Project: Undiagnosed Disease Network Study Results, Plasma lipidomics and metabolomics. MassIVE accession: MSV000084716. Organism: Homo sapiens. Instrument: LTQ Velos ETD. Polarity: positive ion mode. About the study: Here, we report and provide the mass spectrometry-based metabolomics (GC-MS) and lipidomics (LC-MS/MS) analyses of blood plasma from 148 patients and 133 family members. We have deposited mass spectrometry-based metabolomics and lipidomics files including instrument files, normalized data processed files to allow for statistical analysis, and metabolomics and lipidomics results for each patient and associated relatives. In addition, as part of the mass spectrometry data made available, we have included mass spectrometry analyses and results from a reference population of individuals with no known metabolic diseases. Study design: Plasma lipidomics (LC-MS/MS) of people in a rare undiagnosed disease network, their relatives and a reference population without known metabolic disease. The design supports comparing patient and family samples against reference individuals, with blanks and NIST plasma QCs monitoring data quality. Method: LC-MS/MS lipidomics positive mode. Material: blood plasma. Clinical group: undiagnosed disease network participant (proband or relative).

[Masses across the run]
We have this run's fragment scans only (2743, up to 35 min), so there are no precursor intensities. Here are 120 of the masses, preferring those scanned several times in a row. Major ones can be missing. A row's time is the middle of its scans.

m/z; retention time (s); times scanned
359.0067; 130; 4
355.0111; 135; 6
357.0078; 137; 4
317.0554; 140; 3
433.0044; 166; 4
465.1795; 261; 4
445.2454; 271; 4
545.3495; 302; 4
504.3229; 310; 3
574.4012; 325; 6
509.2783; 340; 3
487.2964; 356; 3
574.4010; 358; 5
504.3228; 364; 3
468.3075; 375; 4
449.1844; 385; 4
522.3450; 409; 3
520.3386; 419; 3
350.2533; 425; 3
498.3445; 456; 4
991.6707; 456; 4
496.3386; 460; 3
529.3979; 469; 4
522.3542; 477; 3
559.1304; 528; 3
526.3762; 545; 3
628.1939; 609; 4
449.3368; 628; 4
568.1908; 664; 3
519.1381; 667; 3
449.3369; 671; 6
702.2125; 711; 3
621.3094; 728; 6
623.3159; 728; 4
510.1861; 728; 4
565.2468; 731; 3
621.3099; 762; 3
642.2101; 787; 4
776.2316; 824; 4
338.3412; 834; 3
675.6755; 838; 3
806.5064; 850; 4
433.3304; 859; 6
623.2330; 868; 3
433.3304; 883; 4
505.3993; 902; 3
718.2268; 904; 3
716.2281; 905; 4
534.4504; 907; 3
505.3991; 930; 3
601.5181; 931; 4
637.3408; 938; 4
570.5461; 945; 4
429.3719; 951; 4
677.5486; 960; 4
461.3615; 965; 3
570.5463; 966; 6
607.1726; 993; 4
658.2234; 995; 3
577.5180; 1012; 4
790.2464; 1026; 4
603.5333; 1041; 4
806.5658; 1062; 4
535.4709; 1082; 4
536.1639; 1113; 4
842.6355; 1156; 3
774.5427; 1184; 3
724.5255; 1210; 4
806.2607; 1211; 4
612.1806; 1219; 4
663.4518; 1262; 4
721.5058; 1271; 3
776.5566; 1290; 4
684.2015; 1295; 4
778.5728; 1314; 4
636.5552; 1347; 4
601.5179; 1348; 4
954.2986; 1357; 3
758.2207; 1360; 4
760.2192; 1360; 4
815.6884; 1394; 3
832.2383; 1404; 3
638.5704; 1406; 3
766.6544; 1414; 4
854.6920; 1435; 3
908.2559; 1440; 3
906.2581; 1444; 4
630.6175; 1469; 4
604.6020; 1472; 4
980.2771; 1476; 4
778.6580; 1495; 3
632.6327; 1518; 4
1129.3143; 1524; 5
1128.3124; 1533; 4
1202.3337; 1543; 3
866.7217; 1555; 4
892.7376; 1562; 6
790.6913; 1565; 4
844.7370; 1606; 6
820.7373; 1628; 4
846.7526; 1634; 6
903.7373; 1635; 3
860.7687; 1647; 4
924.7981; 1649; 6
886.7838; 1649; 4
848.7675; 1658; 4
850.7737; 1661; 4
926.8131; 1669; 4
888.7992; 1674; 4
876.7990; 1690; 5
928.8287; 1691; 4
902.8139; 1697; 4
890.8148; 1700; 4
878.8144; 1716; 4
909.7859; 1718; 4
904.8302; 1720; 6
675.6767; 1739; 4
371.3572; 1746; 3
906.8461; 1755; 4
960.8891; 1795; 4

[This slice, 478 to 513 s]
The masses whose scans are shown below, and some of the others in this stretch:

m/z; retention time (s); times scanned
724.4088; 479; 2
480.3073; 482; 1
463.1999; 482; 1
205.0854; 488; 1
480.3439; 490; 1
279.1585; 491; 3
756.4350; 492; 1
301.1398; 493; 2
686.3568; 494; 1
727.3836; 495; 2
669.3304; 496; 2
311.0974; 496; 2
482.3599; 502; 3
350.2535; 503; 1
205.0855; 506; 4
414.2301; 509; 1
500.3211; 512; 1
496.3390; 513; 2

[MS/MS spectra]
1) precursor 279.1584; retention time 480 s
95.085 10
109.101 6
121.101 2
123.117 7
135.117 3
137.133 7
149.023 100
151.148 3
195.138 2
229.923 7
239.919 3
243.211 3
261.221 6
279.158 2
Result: C16H23O4+; most likely C16H22O4 as [M+H]+. No structure assigned. Class: Benzene and substituted derivatives.
Assigned peaks:
95.085 C7H11+
109.101 C8H13+
123.117 C9H15+
137.133 C10H17+
149.023 C8H5O3+
279.158 C16H23O4+ (precursor)

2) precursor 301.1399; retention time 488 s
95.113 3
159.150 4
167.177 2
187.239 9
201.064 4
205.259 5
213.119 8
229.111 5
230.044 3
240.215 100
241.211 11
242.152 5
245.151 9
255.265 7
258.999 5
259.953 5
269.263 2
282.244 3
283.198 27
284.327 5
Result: Ion formula C16H22NaO4+; adduct and structure open. This ion alone may not settle the call. Some main peaks are unassigned, so the spectrum may be mixed.

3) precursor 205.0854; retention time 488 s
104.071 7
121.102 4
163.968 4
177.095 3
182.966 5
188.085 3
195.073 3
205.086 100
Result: Tentative composition C12H13O3+. This scan alone may not settle the call.

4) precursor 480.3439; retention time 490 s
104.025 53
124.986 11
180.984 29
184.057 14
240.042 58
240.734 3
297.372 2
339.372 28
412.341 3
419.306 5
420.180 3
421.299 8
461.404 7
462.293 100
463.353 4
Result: Tentative composition C24H51NO6P+. This scan alone may not settle the call.

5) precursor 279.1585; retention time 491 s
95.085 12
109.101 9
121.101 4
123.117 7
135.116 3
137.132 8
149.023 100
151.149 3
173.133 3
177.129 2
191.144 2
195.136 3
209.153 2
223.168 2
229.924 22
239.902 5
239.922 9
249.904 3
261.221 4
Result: C16H23O4+; most likely C16H22O4 as [M+H]+. No structure assigned. Class: Benzene and substituted derivatives.
Assigned peaks:
95.085 C7H11+
109.101 C8H13+
121.101 C9H13+
123.117 C9H15+
137.132 C10H17+
149.023 C8H5O3+

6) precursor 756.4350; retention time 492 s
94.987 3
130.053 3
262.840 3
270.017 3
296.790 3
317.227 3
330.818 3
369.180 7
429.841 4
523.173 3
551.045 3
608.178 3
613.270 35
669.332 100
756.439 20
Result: Candidate ion formulas, none certain: C48H58N3O5+ 0.08.

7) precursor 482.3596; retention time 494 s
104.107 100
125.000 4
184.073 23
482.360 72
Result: Probably LPC O-16:0, C24H52NO6P, as [M+H]+.
Assigned peaks:
104.107 C5H14NO+
125.000 C2H6O4P+
184.073 C5H15NO4P+
482.360 C24H53NO6P+ (precursor)

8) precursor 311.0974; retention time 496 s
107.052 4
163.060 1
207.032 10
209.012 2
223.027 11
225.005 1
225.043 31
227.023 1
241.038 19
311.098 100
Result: Likely siloxane background ion.

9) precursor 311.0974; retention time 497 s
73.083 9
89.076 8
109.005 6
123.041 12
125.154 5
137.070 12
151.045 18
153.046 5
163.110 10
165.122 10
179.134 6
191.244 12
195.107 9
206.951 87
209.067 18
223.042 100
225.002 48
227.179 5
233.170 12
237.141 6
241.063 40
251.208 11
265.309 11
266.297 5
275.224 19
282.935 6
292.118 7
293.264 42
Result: Likely siloxane background ion. This scan alone may not settle the call.

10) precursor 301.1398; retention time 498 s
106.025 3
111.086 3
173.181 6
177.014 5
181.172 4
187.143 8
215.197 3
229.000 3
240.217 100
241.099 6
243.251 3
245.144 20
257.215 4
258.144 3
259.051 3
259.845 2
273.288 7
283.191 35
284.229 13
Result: Ion formula C16H22NaO4+; adduct and structure open. This ion alone may not settle the call. Some main peaks are unassigned, so the spectrum may be mixed.

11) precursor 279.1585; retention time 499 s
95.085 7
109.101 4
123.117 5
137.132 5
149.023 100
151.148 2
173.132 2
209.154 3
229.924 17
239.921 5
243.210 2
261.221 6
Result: C16H23O4+; most likely C16H22O4 as [M+H]+. No structure assigned. Class: Benzene and substituted derivatives.
Assigned peaks:
95.085 C7H11+
123.117 C9H15+
137.132 C10H17+
149.023 C8H5O3+

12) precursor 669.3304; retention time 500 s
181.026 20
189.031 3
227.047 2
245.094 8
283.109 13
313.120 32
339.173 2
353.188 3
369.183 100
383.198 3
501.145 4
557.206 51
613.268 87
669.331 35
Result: Precursor loses C4H8 to 613.268. Candidate ion formulas, none certain: C34H55O9P2+ 0.16.

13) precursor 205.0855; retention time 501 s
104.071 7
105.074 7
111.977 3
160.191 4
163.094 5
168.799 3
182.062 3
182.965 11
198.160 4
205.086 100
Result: Tentative composition C12H13O3+. This scan alone may not settle the call.

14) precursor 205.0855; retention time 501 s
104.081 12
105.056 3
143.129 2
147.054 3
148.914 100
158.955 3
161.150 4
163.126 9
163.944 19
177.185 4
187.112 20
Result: Tentative composition C12H13O3+. This scan alone may not settle the call. Some main peaks are unassigned, so the spectrum may be mixed.

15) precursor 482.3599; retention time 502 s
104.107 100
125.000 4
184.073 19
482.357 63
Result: Candidate ion formulas, none certain: C24H53NO6P+ 0.69. Top candidate: [M+H]+ of C24H52NO6P. Assuming C24H53NO6P+: assigned ions: 184.073 C5H15NO4P+, 104.107 C5H14NO+. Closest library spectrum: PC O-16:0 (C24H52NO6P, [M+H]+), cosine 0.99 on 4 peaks; too weak to name it.

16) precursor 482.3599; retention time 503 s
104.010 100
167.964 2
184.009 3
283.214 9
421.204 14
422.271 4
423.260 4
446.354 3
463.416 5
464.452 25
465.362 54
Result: Ion formula C24H53NO6P+; adduct and structure open. This scan alone may not settle the call.

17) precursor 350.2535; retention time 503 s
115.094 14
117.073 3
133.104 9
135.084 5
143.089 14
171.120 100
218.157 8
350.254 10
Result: Candidate ion formulas, none certain: C18H40NOS2+ 0.21.

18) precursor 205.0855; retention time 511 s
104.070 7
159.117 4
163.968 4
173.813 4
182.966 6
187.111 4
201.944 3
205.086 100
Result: Tentative composition C12H13O3+.

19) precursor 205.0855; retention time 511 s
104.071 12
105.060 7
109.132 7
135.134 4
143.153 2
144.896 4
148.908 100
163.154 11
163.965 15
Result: Tentative composition C12H13O3+. This scan alone may not settle the call. Some main peaks are unassigned, so the spectrum may be mixed.

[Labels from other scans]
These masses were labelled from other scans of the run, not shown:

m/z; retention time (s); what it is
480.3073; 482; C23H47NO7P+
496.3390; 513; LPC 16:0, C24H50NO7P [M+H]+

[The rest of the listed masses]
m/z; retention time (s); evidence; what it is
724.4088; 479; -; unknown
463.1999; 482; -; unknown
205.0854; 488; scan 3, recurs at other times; tentatively C12H13O3+ (perhaps background, or a peak's tail)
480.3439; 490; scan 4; tentatively C24H51NO6P+
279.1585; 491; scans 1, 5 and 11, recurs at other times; probably C16H22O4 [M+H]+ (perhaps background, or a peak's tail)
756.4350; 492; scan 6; unknown
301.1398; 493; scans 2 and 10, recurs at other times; probably C16H22NaO4+ (the spectrum may be mixed) (perhaps background, or a peak's tail)
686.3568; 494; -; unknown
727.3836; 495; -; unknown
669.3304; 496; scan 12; unknown
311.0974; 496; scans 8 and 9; probably a siloxane background ion
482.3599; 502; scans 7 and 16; likely LPC O-16:0, C24H52NO6P [M+H]+
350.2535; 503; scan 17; unknown
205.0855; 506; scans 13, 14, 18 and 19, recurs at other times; tentatively C12H13O3+ (perhaps background, or a peak's tail)
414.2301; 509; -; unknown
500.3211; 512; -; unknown